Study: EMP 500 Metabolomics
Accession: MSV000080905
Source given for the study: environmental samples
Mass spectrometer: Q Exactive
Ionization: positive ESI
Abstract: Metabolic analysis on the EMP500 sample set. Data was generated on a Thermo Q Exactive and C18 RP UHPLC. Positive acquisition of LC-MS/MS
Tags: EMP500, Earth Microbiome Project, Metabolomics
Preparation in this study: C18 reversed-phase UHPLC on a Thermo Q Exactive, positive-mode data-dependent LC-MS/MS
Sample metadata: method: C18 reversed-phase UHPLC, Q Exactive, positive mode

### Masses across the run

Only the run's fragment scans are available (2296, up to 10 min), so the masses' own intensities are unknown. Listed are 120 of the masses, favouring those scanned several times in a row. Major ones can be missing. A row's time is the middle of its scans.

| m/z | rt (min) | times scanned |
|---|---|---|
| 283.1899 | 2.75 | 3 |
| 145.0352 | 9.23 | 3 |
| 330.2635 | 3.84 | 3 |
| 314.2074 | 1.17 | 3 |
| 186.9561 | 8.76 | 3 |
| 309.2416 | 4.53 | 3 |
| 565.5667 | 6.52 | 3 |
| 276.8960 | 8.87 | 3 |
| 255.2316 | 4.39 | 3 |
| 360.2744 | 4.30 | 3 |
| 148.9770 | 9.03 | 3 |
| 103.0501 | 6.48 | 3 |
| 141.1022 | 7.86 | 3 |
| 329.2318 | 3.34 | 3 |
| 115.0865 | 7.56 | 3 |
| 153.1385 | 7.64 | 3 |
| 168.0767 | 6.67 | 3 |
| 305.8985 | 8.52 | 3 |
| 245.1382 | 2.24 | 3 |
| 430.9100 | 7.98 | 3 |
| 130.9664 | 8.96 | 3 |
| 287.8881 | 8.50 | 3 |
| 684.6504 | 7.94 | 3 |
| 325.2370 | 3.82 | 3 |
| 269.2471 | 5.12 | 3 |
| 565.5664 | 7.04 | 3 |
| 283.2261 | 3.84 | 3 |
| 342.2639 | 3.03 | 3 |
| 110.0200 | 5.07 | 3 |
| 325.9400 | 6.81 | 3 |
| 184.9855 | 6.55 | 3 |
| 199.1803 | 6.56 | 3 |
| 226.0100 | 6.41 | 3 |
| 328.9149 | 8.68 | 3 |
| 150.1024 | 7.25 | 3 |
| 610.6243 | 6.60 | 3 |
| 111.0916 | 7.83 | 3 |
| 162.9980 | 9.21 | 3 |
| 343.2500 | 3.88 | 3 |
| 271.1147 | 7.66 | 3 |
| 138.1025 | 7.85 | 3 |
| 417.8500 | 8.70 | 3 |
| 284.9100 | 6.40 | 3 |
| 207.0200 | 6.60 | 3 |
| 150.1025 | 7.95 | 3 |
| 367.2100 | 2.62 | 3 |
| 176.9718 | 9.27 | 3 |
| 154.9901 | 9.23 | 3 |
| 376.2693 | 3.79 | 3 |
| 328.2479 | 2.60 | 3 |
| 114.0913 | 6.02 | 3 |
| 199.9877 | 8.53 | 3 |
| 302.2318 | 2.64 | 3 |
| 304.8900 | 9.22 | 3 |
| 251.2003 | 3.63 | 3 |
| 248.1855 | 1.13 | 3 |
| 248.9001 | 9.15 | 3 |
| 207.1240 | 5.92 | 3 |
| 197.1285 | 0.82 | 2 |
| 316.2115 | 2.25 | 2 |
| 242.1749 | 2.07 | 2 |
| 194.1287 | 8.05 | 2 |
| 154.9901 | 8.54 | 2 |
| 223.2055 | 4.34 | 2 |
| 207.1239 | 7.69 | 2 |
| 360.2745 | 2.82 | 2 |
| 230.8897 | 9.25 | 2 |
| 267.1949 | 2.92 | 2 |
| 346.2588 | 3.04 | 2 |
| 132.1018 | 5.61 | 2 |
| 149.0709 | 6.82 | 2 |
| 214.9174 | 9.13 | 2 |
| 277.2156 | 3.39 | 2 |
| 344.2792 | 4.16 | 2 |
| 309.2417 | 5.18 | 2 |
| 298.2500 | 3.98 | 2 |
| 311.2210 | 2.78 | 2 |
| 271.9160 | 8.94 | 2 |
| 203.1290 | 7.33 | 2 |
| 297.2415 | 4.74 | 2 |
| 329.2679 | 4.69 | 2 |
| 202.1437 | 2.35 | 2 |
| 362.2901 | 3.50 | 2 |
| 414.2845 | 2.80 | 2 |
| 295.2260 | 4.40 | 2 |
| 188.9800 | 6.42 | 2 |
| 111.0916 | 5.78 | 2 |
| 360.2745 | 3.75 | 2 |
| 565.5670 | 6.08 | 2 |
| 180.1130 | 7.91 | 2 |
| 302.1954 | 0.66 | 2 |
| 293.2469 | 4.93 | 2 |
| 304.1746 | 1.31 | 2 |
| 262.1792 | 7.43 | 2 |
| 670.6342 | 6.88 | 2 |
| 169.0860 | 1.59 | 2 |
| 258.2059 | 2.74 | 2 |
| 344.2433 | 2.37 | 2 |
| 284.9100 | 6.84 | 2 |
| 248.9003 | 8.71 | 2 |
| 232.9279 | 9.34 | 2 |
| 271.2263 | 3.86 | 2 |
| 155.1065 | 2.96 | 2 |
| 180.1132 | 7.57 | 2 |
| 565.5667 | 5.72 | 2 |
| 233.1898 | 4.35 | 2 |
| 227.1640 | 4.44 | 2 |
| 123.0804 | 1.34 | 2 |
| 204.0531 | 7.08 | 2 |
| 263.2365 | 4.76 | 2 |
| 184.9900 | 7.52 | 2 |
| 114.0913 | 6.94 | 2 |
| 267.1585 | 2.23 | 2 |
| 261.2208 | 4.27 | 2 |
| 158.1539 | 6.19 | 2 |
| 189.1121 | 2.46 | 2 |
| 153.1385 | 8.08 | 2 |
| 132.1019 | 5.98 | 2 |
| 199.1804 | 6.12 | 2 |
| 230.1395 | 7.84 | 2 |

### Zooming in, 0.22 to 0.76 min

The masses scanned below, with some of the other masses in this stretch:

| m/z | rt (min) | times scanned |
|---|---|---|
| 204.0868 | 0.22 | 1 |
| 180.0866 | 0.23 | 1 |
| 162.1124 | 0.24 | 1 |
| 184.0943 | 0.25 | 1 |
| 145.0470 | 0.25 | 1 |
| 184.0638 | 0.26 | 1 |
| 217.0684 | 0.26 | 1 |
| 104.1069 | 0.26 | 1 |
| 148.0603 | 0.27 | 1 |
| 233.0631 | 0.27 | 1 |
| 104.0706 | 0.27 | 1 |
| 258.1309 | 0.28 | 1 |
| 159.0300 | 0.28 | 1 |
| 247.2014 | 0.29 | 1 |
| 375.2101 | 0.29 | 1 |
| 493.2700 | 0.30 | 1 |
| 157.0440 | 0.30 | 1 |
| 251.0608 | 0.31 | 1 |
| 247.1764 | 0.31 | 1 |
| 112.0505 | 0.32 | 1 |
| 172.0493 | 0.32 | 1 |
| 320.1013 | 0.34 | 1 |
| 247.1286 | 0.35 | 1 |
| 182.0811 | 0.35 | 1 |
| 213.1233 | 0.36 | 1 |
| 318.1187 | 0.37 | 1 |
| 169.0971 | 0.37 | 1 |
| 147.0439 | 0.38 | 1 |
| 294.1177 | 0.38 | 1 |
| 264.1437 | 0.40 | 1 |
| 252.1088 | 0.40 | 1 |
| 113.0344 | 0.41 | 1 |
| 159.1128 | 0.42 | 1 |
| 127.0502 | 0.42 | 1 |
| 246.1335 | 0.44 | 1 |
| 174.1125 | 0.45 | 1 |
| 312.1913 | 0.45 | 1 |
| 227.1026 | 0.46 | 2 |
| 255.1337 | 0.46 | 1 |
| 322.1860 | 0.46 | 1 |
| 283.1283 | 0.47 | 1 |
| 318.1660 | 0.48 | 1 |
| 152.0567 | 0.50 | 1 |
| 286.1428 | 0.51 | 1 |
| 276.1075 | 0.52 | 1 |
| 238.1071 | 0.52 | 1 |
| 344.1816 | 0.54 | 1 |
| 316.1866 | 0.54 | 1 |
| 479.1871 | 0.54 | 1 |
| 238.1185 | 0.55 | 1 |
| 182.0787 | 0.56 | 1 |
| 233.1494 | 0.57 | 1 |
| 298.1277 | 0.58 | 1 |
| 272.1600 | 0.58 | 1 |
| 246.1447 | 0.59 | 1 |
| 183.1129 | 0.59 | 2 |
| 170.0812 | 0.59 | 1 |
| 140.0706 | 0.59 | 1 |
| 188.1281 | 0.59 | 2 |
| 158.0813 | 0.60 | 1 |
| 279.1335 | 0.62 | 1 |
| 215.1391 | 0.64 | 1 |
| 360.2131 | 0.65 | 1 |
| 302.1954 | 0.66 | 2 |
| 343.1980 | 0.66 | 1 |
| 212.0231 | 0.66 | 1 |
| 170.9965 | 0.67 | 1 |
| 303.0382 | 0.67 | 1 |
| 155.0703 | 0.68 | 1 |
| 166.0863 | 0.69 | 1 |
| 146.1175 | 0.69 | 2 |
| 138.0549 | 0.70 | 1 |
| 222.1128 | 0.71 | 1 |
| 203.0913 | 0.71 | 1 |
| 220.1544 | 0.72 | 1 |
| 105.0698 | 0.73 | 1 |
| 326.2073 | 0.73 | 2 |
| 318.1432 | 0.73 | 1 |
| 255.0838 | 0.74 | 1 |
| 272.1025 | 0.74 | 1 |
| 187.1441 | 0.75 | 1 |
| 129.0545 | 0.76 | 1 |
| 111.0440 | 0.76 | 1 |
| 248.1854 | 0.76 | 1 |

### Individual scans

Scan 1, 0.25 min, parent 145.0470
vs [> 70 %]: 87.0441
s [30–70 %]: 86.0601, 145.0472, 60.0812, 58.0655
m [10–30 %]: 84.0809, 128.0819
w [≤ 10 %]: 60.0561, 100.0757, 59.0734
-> No confident match or formula.

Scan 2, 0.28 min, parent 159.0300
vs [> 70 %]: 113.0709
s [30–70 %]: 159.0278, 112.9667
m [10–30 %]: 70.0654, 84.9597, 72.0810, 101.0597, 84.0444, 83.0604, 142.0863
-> Fragments with one fitting formula: 83.0604 C4H7N2+.

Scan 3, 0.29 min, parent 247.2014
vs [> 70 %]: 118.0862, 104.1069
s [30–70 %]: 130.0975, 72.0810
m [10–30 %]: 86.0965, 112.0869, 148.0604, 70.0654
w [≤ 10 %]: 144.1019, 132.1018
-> Best ion formula, uncertain: C12H27N2O3+.
Assigned peaks:
- 70.0654 C4H8N+
- 72.0810 C4H10N+
- 86.0965 C5H12N+
- 104.1069 C5H14NO+
- 118.0862 C5H12NO2+
- 144.1019 C7H14NO2+

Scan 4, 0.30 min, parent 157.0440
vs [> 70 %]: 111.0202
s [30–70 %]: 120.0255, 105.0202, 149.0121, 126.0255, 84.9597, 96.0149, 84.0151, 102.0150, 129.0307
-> Unknown.

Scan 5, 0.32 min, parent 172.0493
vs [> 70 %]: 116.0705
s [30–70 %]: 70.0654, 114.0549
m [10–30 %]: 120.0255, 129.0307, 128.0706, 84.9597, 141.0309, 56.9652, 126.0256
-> Fragments with one fitting formula: 114.0549 C5H8NO2+.

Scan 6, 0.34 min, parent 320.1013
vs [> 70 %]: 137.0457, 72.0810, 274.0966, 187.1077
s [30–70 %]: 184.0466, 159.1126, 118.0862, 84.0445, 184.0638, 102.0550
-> Mass differences fit CH2O2 to 274.0966. Fragments with one fitting formula: 137.0457 C5H5N4O+, 118.0862 C5H12NO2+, 102.0550 C4H8NO2+, 84.0445 C4H6NO+, 72.0810 C4H10N+. Formula candidates: C10H18N5O5S+ 0.16.

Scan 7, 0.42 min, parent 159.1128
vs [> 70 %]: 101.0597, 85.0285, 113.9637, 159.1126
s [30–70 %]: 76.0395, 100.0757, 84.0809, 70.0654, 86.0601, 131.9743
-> C7H15N2O2+; most likely C7H14N2O2 as [M+H]+. No structure assigned.
Assigned peaks:
- 70.0654 C4H8N+ loss of C3H7NO2
- 76.0395 C2H6NO2+ loss of C5H9N
- 84.0809 C5H10N+ loss of C2H5NO2
- 85.0285 C4H5O2+ loss of C3H10N2
- 86.0601 C4H8NO+ loss of C3H7NO
- 100.0757 C5H10NO+ loss of C2H5NO
- 101.0597 C5H9O2+ loss of C2H6N2
- 159.1126 C7H15N2O2+ (precursor)

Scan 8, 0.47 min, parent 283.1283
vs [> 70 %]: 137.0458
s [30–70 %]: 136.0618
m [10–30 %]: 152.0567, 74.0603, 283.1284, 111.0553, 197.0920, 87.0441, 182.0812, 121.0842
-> The ion is C13H19N2O5+. This scan alone may not settle the call.

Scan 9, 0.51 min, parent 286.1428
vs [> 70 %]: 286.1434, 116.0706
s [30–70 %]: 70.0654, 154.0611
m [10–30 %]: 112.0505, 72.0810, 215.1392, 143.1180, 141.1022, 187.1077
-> Fragments with one fitting formula: 143.1180 C7H15N2O+, 141.1022 C7H13N2O+, 116.0706 C5H10NO2+, 112.0505 C4H6N3O+, 72.0810 C4H10N+, 70.0654 C4H8N+.

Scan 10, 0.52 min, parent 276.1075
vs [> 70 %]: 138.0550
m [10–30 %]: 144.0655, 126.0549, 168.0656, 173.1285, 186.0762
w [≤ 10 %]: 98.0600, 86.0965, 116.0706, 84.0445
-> The ion is C11H18NO7+. Class: Organooxygen compounds.
Assigned peaks:
- 84.0445 C4H6NO+
- 86.0965 C5H12N+
- 98.0600 C5H8NO+
- 116.0706 C5H10NO2+
- 126.0549 C6H8NO2+
- 138.0550 C7H8NO2+
- 144.0655 C6H10NO3+
- 168.0656 C8H10NO3+
- 186.0762 C8H12NO4+ loss of C3H6O3

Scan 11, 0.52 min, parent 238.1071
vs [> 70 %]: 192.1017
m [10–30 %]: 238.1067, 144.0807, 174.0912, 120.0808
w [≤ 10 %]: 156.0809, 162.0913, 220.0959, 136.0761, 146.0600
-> Level 3: related to the [M+H]+ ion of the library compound, O=C(O)C(Cc1ccccc1)NCC(O)CO, with -H2 (-2.0157 Da). So [M+H]+ of C12H15NO4. Treat the relationship as a lead only.
Assigned peaks:
- 120.0808 C8H10N+
- 144.0807 C10H10N+ loss of C2H6O4
- 156.0809 C11H10N+
- 174.0912 C11H12NO+ loss of CH2O2 + H2O
- 192.1017 C11H14NO2+ loss of CH2O2
- 220.0959 C12H14NO3+ loss of H2O
- 238.1067 C12H16NO4+ (precursor)

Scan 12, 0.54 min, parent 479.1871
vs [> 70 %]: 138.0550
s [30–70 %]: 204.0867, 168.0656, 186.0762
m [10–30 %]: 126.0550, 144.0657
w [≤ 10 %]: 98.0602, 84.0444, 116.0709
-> Likely (NAG)(NAM)-None, CC(=O)NC1C(OC2C(CO)OC(O)C(NC(C)=O)C2OC(C)C(=O)O)OC(CO)C(O)C1O or a close isomer (C19H32N2O13, [M+H-H2O]+). Class: Organooxygen compounds.
Possible structures (probability):
- (NAG)(NAM)-None, CC(=O)NC1C(OC2C(CO)OC(O)C(NC(C)=O)C2OC(C)C(=O)O)OC(CO)C(O)C1O as [M+H-H2O]+ 0.48
- (NAG)(anNAM)-None, CC(=O)NC1C(OC2C3COC(O3)C(NC(C)=O)C2OC(C)C(=O)O)OC(CO)C(O)C1O as [M+H]+ 0.07
- beta-MurNAc-(1->4)-GlcpNAc, CC(=O)NC1C(O)OC(CO)C(OC2OC(CO)C(O)C(OC(C)C(=O)O)C2NC(C)=O)C1O as [M+H-H2O]+ 0.07
- CC(=O)NC1C(OC(=O)C(C)OC2C(O)C(CO)OC(O)C2NC(C)=O)OC(CO)C(O)C1O as [M+H-H2O]+ 0.03
- something else 0.35
Assigned peaks:
- 84.0444 C4H6NO+
- 98.0602 C5H8NO+
- 116.0709 C5H10NO2+
- 126.0550 C6H8NO2+
- 138.0550 C7H8NO2+
- 144.0657 C6H10NO3+
- 168.0656 C8H10NO3+
- 186.0762 C8H12NO4+
- 204.0867 C8H14NO5+

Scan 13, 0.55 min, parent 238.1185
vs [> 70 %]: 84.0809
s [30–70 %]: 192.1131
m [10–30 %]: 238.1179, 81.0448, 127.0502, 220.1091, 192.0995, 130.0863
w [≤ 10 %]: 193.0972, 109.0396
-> C11H16N3O3+; most likely C11H15N3O3 as [M+H]+. No structure assigned. Class: Carboxylic acids and derivatives.
Assigned peaks:
- 81.0448 C4H5N2+
- 84.0809 C5H10N+
- 109.0396 C5H5N2O+
- 127.0502 C5H7N2O2+
- 130.0863 C6H12NO2+
- 192.1131 C10H14N3O+ loss of CH2O2
- 193.0972 C10H13N2O2+ loss of CH3NO
- 220.1091 C11H14N3O2+ loss of H2O
- 238.1179 C11H16N3O3+ (precursor)

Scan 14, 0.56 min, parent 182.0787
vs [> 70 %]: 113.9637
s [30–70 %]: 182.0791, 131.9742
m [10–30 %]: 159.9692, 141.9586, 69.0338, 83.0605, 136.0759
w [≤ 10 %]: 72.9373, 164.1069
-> The ion is C7H13NNaO3+. Another ion of the same compound would help confirm this. Much of the strong signal is not assigned to this ion.

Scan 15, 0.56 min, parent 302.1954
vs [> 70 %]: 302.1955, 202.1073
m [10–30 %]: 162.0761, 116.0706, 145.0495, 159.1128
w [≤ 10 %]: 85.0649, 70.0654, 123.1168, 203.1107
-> [M+H]+ of C15H27NO5, probably CC1(C)CC(O)CC(C)(C)N1CCOC(=O)CCC(=O)O.
Possible structures for C15H27NO5 [M+H]+ (probability):
- CC1(C)CC(O)CC(C)(C)N1CCOC(=O)CCC(=O)O 0.71
- something else 0.29
Assigned peaks:
- 70.0654 C4H8N+
- 85.0649 C5H9O+
- 116.0706 C5H10NO2+
- 123.1168 C9H15+
- 145.0495 C6H9O4+ (piece *CCOC(=O)CCC(=O)O)
- 162.0761 C6H12NO4+
- 202.1073 C9H16NO4+
- 302.1955 C15H28NO5+ (precursor)

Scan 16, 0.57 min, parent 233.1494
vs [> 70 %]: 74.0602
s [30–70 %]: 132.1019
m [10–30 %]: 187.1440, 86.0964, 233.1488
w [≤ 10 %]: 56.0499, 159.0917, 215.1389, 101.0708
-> C10H21N2O4+; most likely C10H20N2O4 as [M+H]+. No structure assigned. Class: Carboxylic acids and derivatives.
Assigned peaks:
- 56.0499 C3H6N+
- 74.0602 C3H8NO+
- 86.0964 C5H12N+
- 101.0708 C4H9N2O+
- 132.1019 C6H14NO2+
- 187.1440 C9H19N2O2+ loss of CH2O2
- 215.1389 C10H19N2O3+ loss of H2O
- 233.1488 C10H21N2O4+ (precursor)

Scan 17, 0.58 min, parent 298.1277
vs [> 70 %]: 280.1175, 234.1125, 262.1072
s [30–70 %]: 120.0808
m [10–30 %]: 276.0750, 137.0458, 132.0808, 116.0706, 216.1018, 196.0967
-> C14H20NO6+; most likely C14H19NO6 as [M+H]+. No structure assigned. Class: Carboxylic acids and derivatives.
Possible structures for C14H19NO6 [M+H]+ (probability):
- O=C(O)C(Cc1ccccc1)NCC1(O)OCC(O)C1O 0.24
- O=C(O)C(Cc1ccccc1)NCC(=O)C(O)C(O)CO 0.19
- something else 0.57
Assigned peaks:
- 116.0706 C5H10NO2+
- 120.0808 C8H10N+
- 132.0808 C9H10N+
- 196.0967 C10H14NO3+
- 216.1018 C13H14NO2+
- 234.1125 C13H16NO3+ loss of CH2O2 + H2O
- 262.1072 C14H16NO4+ loss of 2 H2O
- 280.1175 C14H18NO5+ loss of H2O

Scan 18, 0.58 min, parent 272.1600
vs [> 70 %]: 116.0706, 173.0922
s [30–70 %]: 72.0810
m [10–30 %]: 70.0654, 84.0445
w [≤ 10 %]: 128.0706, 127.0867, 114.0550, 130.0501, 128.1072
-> C12H22N3O4+; most likely C12H21N3O4 as [M+H]+. No structure assigned.
Possible structures for C12H21N3O4 [M+H]+ (probability):
- Val-Gly-Pro, CC(C)C(N)C(=O)NCC(=O)N1CCCC1C(=O)O 0.18
- Gly-Val-Pro, CC(C)C(NC(=O)CN)C(=O)N1CCCC1C(=O)O 0.07
- something else 0.75
Assigned peaks:
- 70.0654 C4H8N+
- 72.0810 C4H10N+
- 84.0445 C4H6NO+
- 114.0550 C5H8NO2+
- 116.0706 C5H10NO2+
- 127.0867 C6H11N2O+
- 128.0706 C6H10NO2+
- 128.1072 C7H14NO+
- 130.0501 C5H8NO3+
- 173.0922 C7H13N2O3+ loss of C5H9NO

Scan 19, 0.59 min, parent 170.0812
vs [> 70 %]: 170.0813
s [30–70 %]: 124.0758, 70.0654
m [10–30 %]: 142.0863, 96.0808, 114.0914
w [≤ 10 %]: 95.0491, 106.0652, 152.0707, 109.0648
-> The ion is C8H12NO3+.
Possible structures for C8H11NO3 [M+H]+ (probability):
- CC1OC(=O)C2CCCN2C1=O 0.13
- something else 0.87
Assigned peaks:
- 70.0654 C4H8N+
- 95.0491 C6H7O+ loss of C2H5NO2
- 96.0808 C6H10N+ loss of C2H2O3
- 106.0652 C7H8N+ loss of CH2O2 + H2O
- 109.0648 C7H9O+ loss of CH3NO2
- 114.0914 C6H12NO+ loss of C2O2
- 124.0758 C7H10NO+ loss of CH2O2
- 142.0863 C7H12NO2+ loss of CO
- 152.0707 C8H10NO2+ loss of H2O
- 170.0813 C8H12NO3+ (precursor)

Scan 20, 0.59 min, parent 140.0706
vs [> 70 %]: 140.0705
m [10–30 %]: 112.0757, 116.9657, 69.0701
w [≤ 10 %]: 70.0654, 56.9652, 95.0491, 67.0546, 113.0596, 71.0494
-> Best ion formula, uncertain: C7H10NO2+.
Assigned peaks:
- 67.0546 C5H7+ loss of C2H3NO2
- 69.0701 C5H9+ loss of C2HNO2
- 70.0654 C4H8N+ loss of C3H2O2
- 71.0494 C4H7O+ loss of C3H3NO
- 95.0491 C6H7O+ loss of CH3NO
- 112.0757 C6H10NO+ loss of CO
- 113.0596 C6H9O2+ loss of HCN
- 140.0705 C7H10NO2+ (precursor)

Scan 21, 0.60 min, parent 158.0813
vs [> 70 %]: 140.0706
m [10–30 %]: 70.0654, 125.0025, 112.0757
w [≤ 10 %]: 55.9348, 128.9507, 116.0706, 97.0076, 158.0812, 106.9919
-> C7H12NO3+; most likely C7H11NO3 as [M+H]+. No structure assigned.
Possible structures for C7H11NO3 [M+H]+ (probability):
- N-acetylproline, CC(=O)N1CCCC1C(=O)O 0.44
- something else 0.56
Assigned peaks:
- 70.0654 C4H8N+ loss of C3H4O3
- 112.0757 C6H10NO+ loss of CH2O2
- 116.0706 C5H10NO2+ loss of C2H2O
- 140.0706 C7H10NO2+ loss of H2O
- 158.0812 C7H12NO3+ (precursor)

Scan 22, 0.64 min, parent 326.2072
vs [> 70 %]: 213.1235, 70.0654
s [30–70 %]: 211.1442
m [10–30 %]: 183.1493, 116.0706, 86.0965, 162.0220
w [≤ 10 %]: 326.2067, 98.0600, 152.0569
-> [M+H]+ of C16H27N3O4; a weak lead is Ile-Pro-Pro, CCC(C)C(N)C(=O)N1CCCC1C(=O)N1CCCC1C(=O)O or something close to it. Class: Polypeptides.
Assigned peaks:
- 70.0654 C4H8N+
- 86.0965 C5H12N+
- 98.0600 C5H8NO+
- 116.0706 C5H10NO2+
- 183.1493 C10H19N2O+
- 211.1442 C11H19N2O2+
- 213.1235 C10H17N2O3+
- 326.2067 C16H28N3O4+ (precursor)

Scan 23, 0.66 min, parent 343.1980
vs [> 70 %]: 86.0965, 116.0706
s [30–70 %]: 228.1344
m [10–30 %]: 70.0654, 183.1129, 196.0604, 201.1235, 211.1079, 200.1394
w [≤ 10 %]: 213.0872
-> [M+H]+ of C15H26N4O5; a weak lead is Leu-Asn-Pro, CC(C)CC(N)C(=O)NC(CC(N)=O)C(=O)N1CCCC1C(=O)O or something close to it. Class: Polypeptides.
Assigned peaks:
- 70.0654 C4H8N+
- 86.0965 C5H12N+
- 116.0706 C5H10NO2+
- 183.1129 C9H15N2O2+
- 196.0604 C9H10NO4+
- 200.1394 C9H18N3O2+
- 201.1235 C9H17N2O3+
- 211.1079 C10H15N2O3+
- 213.0872 C9H13N2O4+
- 228.1344 C10H18N3O3+

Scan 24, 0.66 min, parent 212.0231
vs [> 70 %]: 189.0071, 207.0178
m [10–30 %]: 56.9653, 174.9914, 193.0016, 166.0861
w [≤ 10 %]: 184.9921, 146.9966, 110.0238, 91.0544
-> Likely metal adduct ion.

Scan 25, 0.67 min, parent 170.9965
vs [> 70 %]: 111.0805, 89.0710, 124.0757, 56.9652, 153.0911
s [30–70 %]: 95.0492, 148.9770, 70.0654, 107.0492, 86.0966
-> Likely inorganic or metal-containing ion. This scan alone may not settle the call.

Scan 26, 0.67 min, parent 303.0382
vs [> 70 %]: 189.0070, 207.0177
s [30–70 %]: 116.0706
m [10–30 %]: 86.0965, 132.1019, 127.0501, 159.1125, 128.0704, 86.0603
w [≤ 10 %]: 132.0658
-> Likely metal adduct ion. This scan alone may not settle the call.

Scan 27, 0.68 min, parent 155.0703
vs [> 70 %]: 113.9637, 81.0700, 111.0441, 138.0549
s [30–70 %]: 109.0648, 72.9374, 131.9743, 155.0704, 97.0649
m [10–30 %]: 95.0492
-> The ion is C8H11O3+.
Assigned peaks:
- 81.0700 C6H9+ loss of C2H2O3
- 95.0492 C6H7O+ loss of C2H4O2
- 97.0649 C6H9O+ loss of C2H2O2
- 109.0648 C7H9O+ loss of CH2O2
- 111.0441 C6H7O2+ loss of C2H4O
- 155.0704 C8H11O3+ (precursor)

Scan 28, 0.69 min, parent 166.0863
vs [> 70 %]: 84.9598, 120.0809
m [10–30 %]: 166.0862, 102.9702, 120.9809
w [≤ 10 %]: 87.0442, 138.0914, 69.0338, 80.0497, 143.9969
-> The ion is C9H12NO2+. Much of the strong signal is not assigned to this ion.

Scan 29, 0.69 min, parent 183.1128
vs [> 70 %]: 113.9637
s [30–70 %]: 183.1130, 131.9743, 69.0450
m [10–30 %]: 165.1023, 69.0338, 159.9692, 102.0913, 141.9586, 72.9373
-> Best ion formula, uncertain: C9H15N2O2+. This scan alone may not settle the call. Much of the strong signal is not assigned to this ion.

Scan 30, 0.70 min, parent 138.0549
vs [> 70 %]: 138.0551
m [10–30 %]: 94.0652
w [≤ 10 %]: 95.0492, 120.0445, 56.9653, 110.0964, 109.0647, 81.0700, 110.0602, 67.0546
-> The ion is C7H8NO2+.
Assigned peaks:
- 67.0546 C5H7+ loss of C2HNO2
- 94.0652 C6H8N+ loss of CO2
- 95.0492 C6H7O+ loss of HNCO
- 110.0602 C6H8NO+ loss of CO
- 120.0445 C7H6NO+ loss of H2O
- 138.0551 C7H8NO2+ (precursor)

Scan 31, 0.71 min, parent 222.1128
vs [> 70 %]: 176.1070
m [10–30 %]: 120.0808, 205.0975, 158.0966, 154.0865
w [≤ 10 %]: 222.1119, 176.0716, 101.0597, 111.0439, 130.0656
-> C12H16NO3+; most likely C12H15NO3 as [M+H]+. No structure assigned.
Possible structures for C12H15NO3 [M+H]+ (probability):
- 2-(2-oxopropylamino)-3-phenylpropanoic acid, CC(=O)CNC(Cc1ccccc1)C(=O)O 0.09
- 3-phenyl-2-(propanoylamino)propanoic acid, CCC(=O)NC(Cc1ccccc1)C(=O)O 0.07
- 2-(1-oxopropan-2-ylamino)-3-phenylpropanoic acid, CC(C=O)NC(Cc1ccccc1)C(=O)O 0.04
- something else 0.80
Assigned peaks:
- 101.0597 C5H9O2+
- 111.0439 C6H7O2+
- 120.0808 C8H10N+
- 130.0656 C9H8N+ loss of C3H8O3
- 154.0865 C8H12NO2+ loss of C4H4O
- 158.0966 C11H12N+ loss of CH2O2 + H2O
- 176.0716 C10H10NO2+ loss of C2H6O
- 176.1070 C11H14NO+ loss of CH2O2
- 222.1119 C12H16NO3+ (precursor)

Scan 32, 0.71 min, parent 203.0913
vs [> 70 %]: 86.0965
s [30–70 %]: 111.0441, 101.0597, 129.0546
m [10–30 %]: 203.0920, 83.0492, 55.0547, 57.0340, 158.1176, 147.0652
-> Mass differences fit C6H10O4 to 57.0340. Fragments with one fitting formula: 129.0546 C6H9O3+, 111.0441 C6H7O2+, 101.0597 C5H9O2+, 83.0492 C5H7O+, 57.0340 C3H5O+, 55.0547 C4H7+.

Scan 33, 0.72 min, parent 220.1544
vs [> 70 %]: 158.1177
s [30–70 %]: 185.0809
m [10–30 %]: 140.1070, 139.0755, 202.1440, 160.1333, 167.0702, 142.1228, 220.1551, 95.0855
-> C10H22NO4+; most likely C10H21NO4 as [M+H]+. No structure assigned. This scan alone may not settle the call.
Assigned peaks:
- 95.0855 C7H11+
- 139.0755 C8H11O2+
- 140.1070 C8H14NO+
- 142.1228 C8H16NO+ loss of C2H6O3
- 158.1177 C8H16NO2+ loss of C2H6O2
- 160.1333 C8H18NO2+ loss of C2H4O2
- 202.1440 C10H20NO3+ loss of H2O
- 220.1551 C10H22NO4+ (precursor)

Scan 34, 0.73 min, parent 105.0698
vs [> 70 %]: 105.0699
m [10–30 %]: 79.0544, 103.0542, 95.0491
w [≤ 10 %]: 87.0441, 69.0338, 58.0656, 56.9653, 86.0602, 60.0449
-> The ion is C8H9+.

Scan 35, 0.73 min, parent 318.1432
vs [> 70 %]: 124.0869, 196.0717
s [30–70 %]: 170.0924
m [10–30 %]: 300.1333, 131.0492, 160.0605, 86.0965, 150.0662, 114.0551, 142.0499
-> Mass differences fit H2O to 300.1333. Formula candidates: C16H20N3O4+ 0.68. If right, neutral C16H19N3O4, [M+H]+. If C16H20N3O4+: assigned product ions: 300.1333 C16H18N3O3+, 196.0717 C8H10N3O3+, 170.0924 C7H12N3O2+, 160.0605 C6H10NO4+, 150.0662 C7H8N3O+, 142.0499 C6H8NO3+, 131.0492 C9H7O+, 124.0869 C6H10N3+, 114.0551 C5H8NO2+, 86.0965 C5H12N+.

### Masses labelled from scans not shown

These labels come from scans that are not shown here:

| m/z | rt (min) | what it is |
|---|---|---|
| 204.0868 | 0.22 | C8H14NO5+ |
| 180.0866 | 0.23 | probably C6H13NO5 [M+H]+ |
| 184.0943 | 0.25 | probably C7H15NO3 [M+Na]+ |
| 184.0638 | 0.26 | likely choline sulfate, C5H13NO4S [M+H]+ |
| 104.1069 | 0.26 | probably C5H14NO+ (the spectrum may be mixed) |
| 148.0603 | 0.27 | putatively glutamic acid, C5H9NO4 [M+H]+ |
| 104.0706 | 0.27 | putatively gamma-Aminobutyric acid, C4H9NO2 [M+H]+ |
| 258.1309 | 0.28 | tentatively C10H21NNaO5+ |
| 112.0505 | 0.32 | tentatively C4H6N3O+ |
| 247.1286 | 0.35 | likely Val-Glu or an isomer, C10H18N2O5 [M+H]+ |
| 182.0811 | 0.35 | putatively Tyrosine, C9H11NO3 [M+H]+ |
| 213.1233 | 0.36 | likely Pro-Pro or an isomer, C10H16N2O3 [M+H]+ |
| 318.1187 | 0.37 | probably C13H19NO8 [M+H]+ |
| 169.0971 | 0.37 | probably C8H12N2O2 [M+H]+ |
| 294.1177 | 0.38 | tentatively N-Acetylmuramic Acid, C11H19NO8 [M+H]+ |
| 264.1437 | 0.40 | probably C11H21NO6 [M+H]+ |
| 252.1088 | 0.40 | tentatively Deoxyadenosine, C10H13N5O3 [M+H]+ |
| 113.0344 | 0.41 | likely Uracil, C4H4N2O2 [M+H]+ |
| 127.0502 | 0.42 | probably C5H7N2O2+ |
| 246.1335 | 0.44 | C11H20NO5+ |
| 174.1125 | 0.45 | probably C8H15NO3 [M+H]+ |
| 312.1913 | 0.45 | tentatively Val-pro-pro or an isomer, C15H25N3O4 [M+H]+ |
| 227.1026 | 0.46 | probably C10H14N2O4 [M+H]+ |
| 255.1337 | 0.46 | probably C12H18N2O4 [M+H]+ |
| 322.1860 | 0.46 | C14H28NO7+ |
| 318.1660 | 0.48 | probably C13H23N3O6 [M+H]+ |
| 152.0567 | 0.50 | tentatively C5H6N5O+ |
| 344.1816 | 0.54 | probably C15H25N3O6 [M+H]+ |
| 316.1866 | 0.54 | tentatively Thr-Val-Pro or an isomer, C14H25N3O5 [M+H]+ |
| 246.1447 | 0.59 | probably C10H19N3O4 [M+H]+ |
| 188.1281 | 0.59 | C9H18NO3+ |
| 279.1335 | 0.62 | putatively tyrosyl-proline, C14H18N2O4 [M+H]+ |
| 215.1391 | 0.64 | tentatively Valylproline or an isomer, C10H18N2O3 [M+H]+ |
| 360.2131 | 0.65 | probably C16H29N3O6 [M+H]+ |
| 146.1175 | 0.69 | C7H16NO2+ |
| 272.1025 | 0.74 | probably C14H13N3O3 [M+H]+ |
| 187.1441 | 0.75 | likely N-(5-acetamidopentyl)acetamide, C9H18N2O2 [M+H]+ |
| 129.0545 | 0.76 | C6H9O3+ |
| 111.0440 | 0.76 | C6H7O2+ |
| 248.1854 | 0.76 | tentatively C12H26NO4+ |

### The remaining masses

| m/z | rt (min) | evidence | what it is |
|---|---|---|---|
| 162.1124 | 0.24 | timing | probably [M+H]+ of the molecule that gives 184.0943 (C7H15NO3) |
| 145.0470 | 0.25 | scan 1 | no label |
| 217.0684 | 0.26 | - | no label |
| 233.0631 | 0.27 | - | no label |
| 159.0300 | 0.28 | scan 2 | no label |
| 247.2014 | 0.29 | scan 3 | tentatively C12H27N2O3+ |
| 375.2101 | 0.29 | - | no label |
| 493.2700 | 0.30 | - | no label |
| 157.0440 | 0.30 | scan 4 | no label |
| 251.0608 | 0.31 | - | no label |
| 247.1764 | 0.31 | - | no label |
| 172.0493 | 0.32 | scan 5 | no label |
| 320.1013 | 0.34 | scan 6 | no label |
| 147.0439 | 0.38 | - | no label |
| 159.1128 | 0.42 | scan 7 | probably C7H14N2O2 [M+H]+ |
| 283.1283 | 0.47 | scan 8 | probably C13H19N2O5+ |
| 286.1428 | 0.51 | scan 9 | no label |
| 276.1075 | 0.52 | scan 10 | C11H18NO7+ |
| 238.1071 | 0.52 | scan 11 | probably C12H15NO4 [M+H]+ |
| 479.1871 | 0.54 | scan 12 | likely (NAG)(NAM)-None or an isomer, C19H32N2O13 [M+H-H2O]+ |
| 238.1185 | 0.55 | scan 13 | probably C11H15N3O3 [M+H]+ |
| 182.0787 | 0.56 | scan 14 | probably C7H13NNaO3+ (the spectrum may be mixed) |
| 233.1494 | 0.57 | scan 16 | probably C10H20N2O4 [M+H]+ |
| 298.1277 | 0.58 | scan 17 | probably C14H19NO6 [M+H]+ |
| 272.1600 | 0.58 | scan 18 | probably C12H21N3O4 [M+H]+ |
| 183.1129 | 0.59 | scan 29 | tentatively C9H15N2O2+ (the spectrum may be mixed) |
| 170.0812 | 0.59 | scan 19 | C8H12NO3+ |
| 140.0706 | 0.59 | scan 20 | tentatively C7H10NO2+ |
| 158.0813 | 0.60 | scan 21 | probably C7H11NO3 [M+H]+ |
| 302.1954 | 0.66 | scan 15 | likely CC1(C)CC(O)CC(C)(C)N1CCOC(=O)CCC(=O)O, C15H27NO5 [M+H]+, usually a lab contaminant |
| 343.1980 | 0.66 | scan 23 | tentatively Leu-Asn-Pro or an isomer, C15H26N4O5 [M+H]+ |
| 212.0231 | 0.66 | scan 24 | probably a metal adduct ion |
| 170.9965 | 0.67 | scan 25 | probably an inorganic or metal-containing ion |
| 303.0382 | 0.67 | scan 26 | probably a metal adduct ion |
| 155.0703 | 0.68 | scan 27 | C8H11O3+ |
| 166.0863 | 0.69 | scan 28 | probably C9H12NO2+ (the spectrum may be mixed) |
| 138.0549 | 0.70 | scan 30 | C7H8NO2+ |
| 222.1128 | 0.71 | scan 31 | probably C12H15NO3 [M+H]+ |
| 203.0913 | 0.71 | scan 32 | no label |
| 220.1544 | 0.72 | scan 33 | probably C10H21NO4 [M+H]+ |
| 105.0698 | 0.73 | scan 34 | probably C8H9+ |
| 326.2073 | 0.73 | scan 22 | tentatively Ile-Pro-Pro or an isomer, C16H27N3O4 [M+H]+ |
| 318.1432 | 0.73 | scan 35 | no label |
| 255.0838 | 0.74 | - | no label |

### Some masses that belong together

- At 0.25 min, 2 masses probably come from one molecule, C7H15NO3: 184.0943 [M+Na]+ and 162.1124 [M+H]+.